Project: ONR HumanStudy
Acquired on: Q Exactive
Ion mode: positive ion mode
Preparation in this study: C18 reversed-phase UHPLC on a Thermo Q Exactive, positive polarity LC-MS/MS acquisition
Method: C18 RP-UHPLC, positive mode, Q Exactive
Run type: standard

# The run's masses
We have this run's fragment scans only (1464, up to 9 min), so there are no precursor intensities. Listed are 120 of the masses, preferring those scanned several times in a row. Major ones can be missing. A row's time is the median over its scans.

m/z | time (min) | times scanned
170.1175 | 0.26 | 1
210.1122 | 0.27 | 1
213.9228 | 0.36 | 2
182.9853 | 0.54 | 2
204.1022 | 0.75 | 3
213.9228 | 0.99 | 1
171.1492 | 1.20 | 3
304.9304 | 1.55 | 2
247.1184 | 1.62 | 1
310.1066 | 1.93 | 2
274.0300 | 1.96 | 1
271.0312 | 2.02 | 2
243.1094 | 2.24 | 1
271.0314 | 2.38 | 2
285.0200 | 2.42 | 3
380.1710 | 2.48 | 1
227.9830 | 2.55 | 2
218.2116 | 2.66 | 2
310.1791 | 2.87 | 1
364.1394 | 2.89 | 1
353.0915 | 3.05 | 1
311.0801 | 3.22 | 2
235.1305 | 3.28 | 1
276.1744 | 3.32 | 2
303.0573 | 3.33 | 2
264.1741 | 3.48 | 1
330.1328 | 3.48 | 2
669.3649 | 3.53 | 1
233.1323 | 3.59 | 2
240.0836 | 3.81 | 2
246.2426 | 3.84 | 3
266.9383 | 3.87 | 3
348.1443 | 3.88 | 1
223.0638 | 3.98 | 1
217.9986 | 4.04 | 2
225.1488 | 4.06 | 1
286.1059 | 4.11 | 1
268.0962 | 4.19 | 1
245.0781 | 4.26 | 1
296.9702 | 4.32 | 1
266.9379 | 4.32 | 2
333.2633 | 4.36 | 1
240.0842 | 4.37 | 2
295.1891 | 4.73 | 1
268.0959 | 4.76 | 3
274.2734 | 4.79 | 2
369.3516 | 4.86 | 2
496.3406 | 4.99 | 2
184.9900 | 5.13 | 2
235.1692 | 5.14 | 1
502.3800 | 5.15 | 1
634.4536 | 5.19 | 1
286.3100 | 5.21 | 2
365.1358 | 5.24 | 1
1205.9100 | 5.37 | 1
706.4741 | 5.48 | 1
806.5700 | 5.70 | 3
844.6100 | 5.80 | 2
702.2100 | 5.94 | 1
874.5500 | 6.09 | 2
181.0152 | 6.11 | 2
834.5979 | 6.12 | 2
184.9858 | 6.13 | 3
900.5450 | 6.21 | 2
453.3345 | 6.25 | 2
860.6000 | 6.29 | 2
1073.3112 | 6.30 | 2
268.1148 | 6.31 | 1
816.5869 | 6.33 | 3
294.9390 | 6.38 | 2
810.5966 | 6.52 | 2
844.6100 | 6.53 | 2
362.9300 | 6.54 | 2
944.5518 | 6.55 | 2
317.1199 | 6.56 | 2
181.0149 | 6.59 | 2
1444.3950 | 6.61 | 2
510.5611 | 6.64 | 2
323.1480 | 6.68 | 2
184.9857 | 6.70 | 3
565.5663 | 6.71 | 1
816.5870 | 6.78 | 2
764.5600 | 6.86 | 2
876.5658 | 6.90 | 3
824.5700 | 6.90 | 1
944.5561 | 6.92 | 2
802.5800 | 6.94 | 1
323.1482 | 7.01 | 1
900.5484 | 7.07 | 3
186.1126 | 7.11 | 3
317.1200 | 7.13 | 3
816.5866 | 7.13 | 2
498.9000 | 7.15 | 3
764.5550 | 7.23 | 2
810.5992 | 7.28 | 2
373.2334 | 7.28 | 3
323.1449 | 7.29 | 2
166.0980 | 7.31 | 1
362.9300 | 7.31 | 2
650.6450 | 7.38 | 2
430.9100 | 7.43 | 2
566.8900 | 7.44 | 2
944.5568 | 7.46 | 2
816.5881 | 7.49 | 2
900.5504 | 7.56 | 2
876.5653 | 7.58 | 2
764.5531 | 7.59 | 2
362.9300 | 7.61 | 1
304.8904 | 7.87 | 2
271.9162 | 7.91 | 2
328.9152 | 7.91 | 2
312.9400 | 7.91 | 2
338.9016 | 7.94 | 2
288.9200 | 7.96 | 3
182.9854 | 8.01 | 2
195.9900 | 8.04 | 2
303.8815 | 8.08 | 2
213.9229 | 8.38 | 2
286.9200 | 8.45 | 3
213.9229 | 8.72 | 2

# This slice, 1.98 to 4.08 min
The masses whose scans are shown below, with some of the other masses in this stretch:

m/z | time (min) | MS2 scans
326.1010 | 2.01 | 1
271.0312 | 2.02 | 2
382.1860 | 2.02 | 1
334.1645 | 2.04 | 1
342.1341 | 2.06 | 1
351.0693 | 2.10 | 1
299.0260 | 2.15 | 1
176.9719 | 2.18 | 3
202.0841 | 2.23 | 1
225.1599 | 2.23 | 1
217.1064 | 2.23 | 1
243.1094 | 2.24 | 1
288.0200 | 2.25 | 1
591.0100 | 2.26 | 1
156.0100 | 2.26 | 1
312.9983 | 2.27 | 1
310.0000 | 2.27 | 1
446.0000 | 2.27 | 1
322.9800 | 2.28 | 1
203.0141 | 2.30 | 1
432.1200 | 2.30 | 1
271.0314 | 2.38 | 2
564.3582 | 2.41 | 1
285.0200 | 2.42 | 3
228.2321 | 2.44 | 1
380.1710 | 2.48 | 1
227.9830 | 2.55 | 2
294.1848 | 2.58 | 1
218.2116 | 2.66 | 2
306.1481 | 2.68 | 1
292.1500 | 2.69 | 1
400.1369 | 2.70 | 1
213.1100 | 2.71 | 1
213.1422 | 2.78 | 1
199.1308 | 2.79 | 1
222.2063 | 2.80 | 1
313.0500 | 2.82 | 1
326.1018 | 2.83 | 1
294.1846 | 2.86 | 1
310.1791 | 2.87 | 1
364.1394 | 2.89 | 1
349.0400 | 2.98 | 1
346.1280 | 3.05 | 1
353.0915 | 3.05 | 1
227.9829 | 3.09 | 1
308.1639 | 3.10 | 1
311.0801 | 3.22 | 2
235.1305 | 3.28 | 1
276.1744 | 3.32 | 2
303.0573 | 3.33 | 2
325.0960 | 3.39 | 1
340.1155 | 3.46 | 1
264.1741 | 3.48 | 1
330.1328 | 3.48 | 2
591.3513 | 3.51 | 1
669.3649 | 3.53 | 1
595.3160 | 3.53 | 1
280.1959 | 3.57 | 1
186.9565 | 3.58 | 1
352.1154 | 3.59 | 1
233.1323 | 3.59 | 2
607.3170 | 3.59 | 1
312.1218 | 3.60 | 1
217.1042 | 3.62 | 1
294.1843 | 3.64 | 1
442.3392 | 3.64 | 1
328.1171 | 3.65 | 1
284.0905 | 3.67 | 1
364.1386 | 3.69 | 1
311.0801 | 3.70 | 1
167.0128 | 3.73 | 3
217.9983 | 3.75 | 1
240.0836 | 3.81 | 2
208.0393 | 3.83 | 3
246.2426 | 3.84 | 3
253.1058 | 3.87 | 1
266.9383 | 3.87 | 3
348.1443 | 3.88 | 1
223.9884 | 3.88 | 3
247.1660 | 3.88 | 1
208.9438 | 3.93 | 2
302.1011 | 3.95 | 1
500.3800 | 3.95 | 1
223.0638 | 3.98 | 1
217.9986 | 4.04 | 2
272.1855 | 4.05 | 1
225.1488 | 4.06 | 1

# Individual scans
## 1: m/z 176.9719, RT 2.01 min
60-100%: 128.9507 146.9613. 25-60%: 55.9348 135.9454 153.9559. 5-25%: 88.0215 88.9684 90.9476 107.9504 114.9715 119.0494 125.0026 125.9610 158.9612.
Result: Reads as inorganic or metal-containing ion.

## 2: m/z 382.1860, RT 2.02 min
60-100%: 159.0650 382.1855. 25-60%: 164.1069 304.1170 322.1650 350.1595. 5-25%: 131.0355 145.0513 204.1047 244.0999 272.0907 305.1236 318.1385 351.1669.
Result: Losses from the precursor: CH4O to 350.1595, C2H4O2 to 322.1650.

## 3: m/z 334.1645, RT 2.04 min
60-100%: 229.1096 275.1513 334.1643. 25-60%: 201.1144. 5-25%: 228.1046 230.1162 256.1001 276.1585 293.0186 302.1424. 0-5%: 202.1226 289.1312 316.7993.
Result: Best ion formula, uncertain: C18H24NO5+.
Peak formulas, by exact mass:
- 201.1144 C13H15NO+•
- 202.1226 C13H16NO+
- 229.1096 C14H15NO2+•
- 230.1162 C14H16NO2+
- 275.1513 C16H21NO3+•
- 276.1585 C16H22NO3+
- 334.1643 C18H24NO5+ precursor

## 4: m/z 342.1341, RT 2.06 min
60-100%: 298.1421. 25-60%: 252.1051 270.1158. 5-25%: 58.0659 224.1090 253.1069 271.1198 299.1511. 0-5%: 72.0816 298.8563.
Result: Best ion formula, uncertain: C19H20NO5+. Another ion of the same compound would help confirm this.
Peak formulas, by exact mass:
- 58.0659 C3H8N+
- 72.0816 C4H10N+
- 298.1421 C18H20NO3+

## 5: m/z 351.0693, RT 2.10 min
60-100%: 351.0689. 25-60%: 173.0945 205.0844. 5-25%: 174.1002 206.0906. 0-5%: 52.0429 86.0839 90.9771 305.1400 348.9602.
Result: Ranked ion formulas (unconfirmed): C10H16N4O8P+ 0.15.

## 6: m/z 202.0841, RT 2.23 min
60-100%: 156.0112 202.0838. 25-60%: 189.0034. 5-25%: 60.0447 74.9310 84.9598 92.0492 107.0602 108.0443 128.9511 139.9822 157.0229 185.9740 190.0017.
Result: Composition C10H13NNaO2+; not identified further. Another ion of the same compound would help confirm this. Much of the strong signal is not assigned to this ion.

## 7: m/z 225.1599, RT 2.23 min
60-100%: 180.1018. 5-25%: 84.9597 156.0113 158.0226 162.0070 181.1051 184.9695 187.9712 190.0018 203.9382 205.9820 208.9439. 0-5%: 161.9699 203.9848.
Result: Best ion formula, uncertain: C12H21N2O2+. This spectrum alone may not be enough to confirm it.
Peak formulas, by exact mass:
- 180.1018 C10H14NO2+

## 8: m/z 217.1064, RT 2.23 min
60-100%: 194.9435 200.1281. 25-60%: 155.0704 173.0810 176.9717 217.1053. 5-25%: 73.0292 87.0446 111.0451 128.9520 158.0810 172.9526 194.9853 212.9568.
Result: Unassigned.

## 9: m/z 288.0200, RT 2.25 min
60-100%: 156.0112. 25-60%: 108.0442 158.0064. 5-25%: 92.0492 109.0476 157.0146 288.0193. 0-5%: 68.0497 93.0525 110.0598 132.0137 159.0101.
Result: [M+H]+ of C10H10ClN3O3S; best candidate, uncertain: Cc1onc(NS(=O)(=O)c2ccc(N)cc2)c1Cl.
Possible structures for C10H10ClN3O3S [M+H]+ (probability):
- Cc1onc(NS(=O)(=O)c2ccc(N)cc2)c1Cl (67%)
- something else (33%)
Peak formulas, by exact mass:
- 68.0497 C4H6N+
- 92.0492 C6H6N+
- 108.0442 C6H6NO+
- 110.0598 C6H8NO+
- 156.0112 C6H6NO2S+
- 288.0193 C10H11ClN3O3S+ precursor

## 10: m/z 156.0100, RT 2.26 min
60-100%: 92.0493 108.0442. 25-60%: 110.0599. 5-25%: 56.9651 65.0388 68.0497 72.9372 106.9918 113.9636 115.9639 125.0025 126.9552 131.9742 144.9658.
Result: Likely formula C6H5NO2S ([M+H]+, ion C6H6NO2S+).
Peak formulas, by exact mass:
- 65.0388 C5H5+
- 68.0497 C4H6N+
- 92.0493 C6H6N+
- 108.0442 C6H6NO+
- 113.9636 C3NO2S+

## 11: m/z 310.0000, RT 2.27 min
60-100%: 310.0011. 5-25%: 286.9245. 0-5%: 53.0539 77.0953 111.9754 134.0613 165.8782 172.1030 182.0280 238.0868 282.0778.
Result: Best ion formula, uncertain: C10H10ClN3NaO3S+. Another ion of the same compound would help confirm this.

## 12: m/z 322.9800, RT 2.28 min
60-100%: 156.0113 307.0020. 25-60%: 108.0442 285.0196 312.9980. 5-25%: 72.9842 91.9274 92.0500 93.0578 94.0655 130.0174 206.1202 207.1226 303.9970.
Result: Unassigned.

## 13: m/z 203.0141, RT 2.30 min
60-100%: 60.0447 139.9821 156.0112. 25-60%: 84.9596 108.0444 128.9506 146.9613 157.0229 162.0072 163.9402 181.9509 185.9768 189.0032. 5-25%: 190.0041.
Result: Unknown.

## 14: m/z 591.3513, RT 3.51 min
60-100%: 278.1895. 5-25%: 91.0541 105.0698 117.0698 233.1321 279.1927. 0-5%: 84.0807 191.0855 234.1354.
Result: No confident match or formula.

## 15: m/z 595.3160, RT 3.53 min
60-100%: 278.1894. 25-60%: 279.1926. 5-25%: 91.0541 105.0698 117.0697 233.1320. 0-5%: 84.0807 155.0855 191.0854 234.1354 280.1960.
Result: Not annotated.

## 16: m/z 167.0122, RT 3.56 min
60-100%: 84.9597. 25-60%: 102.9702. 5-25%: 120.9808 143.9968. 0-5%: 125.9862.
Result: Reads as inorganic or metal-containing ion.

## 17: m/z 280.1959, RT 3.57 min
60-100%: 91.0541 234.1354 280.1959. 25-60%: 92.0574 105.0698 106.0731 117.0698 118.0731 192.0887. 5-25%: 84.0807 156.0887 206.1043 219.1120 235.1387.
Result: Not annotated.

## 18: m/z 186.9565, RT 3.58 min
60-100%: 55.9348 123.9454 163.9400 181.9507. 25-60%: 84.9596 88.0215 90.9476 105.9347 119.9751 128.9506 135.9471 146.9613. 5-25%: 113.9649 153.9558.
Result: Reads as inorganic or metal-containing ion.

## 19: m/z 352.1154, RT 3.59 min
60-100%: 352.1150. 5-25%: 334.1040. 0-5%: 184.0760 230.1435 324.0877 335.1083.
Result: Likely formula C18H19NO5 ([M+Na]+, ion C18H19NNaO5+).
Peak formulas, by exact mass:
- 184.0760 C12H10NO+
- 334.1040 C18H17NNaO4+
- 352.1150 C18H19NNaO5+ precursor

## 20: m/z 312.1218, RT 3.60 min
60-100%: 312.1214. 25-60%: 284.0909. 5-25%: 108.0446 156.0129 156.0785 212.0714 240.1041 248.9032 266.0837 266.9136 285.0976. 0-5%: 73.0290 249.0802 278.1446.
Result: Likely formula C18H17NO4 ([M+H]+, ion C18H18NO4+). This scan alone may not settle the call.
Peak formulas, by exact mass:
- 73.0290 C3H5O2+
- 108.0446 C6H6NO+
- 212.0714 C13H10NO2+
- 284.0909 C16H14NO4+
- 312.1214 C18H18NO4+ precursor

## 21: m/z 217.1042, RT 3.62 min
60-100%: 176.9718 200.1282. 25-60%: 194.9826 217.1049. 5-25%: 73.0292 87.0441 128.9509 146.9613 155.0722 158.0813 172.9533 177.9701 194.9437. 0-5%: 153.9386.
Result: Reads as inorganic or metal-containing ion. This scan alone may not settle the call.

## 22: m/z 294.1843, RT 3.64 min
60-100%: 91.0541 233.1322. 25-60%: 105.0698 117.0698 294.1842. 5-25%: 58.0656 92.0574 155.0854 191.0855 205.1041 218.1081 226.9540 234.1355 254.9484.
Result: [M+H]+ of C20H23NO, probably Amitriptylinoxide, C[N+](C)([O-])CCC=C1c2ccccc2CCc2ccccc21. Class: Dibenzocycloheptenes.
Possible structures for C20H23NO [M+H]+ (probability):
- Amitriptylinoxide, C[N+](C)([O-])CCC=C1c2ccccc2CCc2ccccc21 (83%)
- something else (17%)
Peak formulas, by exact mass:
- 58.0656 C3H8N+ dimethyliminium
- 91.0541 C7H7+ benzyl/tropylium
- 105.0698 C8H9+
- 117.0698 C9H9+
- 155.0854 C12H11+
- 191.0855 C15H11+
- 233.1322 C18H17+ (piece *CCC=C1c2ccccc2CCc2ccccc21)
- 294.1842 C20H24NO+ precursor

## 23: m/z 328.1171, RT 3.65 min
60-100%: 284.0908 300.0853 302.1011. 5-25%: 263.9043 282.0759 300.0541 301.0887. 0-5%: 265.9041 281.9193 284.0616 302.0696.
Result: Losses from the precursor: C2H4 to 300.0853. Ranked ion formulas (unconfirmed): C18H18NO5+ 0.91. Top candidate: [M+H]+ of C18H17NO5. Assuming C18H18NO5+: fragments: 302.1011 C16H16NO5+, 300.0853 C16H14NO5+, 284.0908 C16H14NO4+, 282.0759 C16H12NO4+.

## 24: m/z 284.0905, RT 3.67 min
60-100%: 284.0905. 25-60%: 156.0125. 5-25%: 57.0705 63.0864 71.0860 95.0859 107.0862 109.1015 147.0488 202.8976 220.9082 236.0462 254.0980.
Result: No confident match or formula.

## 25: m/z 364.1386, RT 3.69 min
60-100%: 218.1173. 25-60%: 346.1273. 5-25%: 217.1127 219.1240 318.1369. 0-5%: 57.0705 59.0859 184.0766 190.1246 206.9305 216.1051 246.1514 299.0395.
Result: Likely formula C18H21NO7 ([M+H]+, ion C18H22NO7+).
Peak formulas, by exact mass:
- 218.1173 C13H16NO2+
- 219.1240 C13H17NO2+•
- 346.1273 C18H20NO6+

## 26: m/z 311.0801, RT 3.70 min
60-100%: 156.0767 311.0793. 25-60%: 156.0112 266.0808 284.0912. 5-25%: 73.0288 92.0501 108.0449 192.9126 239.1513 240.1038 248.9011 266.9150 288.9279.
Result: [M+H]+ of C12H14N4O4S; best candidate, uncertain: Sulfadimethoxine, COc1cc(NS(=O)(=O)c2ccc(N)cc2)nc(OC)n1.

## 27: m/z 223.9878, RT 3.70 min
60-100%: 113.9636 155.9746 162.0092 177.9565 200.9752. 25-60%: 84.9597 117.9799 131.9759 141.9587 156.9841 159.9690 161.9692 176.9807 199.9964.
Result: Reads as inorganic or metal-containing ion.

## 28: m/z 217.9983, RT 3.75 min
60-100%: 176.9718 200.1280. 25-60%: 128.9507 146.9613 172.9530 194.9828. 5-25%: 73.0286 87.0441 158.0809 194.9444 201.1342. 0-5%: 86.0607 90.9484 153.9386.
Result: Reads as inorganic or metal-containing ion.

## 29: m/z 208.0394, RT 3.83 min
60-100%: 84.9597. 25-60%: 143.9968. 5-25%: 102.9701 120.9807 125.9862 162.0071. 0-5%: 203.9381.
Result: Probably not a sample metabolite as such: calcium adduct ion, CaC7H10N3O2+.

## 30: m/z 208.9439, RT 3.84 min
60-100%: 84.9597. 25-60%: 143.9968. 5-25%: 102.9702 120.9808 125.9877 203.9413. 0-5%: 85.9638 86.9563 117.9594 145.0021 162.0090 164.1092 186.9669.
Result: Reads as inorganic or metal-containing ion.

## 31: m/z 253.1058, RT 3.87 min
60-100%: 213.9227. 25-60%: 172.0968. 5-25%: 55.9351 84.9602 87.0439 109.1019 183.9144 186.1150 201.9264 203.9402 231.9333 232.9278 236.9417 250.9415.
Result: No confident match or formula.

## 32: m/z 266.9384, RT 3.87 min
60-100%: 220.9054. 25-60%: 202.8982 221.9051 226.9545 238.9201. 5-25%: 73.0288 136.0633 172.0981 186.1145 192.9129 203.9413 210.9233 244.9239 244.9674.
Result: Reads as inorganic or metal-containing ion.

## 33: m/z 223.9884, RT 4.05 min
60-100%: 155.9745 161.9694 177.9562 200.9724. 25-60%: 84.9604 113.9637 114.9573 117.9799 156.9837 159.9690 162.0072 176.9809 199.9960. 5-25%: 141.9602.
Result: Reads as inorganic or metal-containing ion.

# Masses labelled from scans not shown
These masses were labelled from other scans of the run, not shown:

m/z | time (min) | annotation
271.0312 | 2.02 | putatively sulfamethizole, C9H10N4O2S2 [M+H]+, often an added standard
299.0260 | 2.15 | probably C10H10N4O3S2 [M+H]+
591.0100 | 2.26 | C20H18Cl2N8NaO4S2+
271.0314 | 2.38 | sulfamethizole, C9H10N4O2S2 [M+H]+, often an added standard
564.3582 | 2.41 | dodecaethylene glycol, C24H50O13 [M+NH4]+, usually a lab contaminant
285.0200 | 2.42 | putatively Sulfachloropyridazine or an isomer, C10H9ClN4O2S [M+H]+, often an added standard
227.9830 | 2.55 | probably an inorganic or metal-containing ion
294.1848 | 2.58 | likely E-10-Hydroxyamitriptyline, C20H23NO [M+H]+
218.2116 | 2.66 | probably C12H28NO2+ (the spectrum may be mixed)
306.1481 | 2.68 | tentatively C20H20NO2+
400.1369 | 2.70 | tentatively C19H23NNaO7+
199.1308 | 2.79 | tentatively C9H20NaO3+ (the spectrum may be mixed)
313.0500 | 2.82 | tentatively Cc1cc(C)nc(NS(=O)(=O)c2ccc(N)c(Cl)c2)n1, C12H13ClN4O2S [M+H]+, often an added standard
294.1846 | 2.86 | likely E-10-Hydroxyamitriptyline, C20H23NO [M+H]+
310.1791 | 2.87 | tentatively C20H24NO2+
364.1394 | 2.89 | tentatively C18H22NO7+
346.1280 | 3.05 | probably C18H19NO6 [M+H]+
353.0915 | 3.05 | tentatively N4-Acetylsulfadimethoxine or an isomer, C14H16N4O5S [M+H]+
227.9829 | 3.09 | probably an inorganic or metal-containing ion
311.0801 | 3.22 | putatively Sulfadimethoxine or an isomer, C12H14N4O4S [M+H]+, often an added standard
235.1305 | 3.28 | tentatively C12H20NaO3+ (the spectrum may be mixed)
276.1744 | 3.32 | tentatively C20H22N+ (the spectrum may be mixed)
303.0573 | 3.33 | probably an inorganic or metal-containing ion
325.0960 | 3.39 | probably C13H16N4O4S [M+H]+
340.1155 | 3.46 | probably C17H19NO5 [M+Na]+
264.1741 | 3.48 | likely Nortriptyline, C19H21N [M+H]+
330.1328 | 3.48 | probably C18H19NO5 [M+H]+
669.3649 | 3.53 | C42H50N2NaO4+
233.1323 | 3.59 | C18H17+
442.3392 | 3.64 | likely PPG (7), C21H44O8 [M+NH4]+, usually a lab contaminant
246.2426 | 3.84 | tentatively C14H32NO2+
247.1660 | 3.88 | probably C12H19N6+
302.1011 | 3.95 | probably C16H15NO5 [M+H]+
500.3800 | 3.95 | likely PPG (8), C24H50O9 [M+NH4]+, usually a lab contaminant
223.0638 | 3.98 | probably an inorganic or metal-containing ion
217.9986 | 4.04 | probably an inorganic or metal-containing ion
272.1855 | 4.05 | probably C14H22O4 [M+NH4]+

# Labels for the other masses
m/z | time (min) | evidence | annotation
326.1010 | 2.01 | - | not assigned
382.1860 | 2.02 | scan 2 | not assigned
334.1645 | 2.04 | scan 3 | tentatively C18H24NO5+
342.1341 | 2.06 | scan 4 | tentatively C19H20NO5+
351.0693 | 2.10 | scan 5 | not assigned
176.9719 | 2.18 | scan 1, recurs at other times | probably an inorganic or metal-containing ion (perhaps background, or a peak's tail)
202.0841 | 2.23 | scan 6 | probably C10H13NNaO2+ (the spectrum may be mixed)
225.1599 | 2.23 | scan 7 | tentatively C12H21N2O2+
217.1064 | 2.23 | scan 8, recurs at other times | not assigned (perhaps background, or a peak's tail)
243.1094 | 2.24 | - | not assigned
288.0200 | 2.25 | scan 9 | tentatively Cc1onc(NS(=O)(=O)c2ccc(N)cc2)c1Cl, C10H10ClN3O3S [M+H]+, often an added standard
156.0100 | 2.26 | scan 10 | probably C6H5NO2S [M+H]+
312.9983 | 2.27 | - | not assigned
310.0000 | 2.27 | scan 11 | tentatively C10H10ClN3NaO3S+
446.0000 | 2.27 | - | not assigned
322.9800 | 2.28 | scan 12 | not assigned
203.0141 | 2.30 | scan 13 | not assigned
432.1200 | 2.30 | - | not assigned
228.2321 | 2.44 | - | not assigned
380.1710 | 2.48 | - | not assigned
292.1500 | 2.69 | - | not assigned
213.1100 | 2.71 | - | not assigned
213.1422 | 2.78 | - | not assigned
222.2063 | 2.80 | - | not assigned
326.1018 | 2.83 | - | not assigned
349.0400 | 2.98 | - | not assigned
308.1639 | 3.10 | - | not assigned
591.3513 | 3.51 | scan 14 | not assigned
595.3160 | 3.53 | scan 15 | not assigned
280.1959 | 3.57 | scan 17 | not assigned
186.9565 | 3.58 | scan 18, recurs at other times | probably an inorganic or metal-containing ion (perhaps background, or a peak's tail)
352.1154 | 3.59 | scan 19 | probably C18H19NO5 [M+Na]+
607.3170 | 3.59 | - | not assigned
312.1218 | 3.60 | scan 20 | probably C18H17NO4 [M+H]+
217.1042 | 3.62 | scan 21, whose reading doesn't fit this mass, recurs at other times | not assigned (perhaps background, or a peak's tail)
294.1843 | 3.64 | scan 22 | likely Amitriptylinoxide, C20H23NO [M+H]+
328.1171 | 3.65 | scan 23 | not assigned
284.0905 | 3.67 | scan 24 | not assigned
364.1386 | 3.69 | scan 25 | probably C18H21NO7 [M+H]+
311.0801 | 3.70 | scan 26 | tentatively Sulfadimethoxine, C12H14N4O4S [M+H]+, often an added standard
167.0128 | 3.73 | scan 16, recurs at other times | probably an inorganic or metal-containing ion (perhaps background, or a peak's tail)
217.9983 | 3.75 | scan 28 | probably an inorganic or metal-containing ion
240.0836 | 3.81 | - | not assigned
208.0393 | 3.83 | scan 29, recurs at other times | probably a calcium adduct ion (perhaps background, or a peak's tail)
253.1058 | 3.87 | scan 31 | not assigned
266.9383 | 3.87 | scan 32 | probably an inorganic or metal-containing ion
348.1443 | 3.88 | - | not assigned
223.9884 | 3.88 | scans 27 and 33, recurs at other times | probably an inorganic or metal-containing ion (perhaps background, or a peak's tail)
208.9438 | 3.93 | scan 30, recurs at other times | probably an inorganic or metal-containing ion (perhaps background, or a peak's tail)
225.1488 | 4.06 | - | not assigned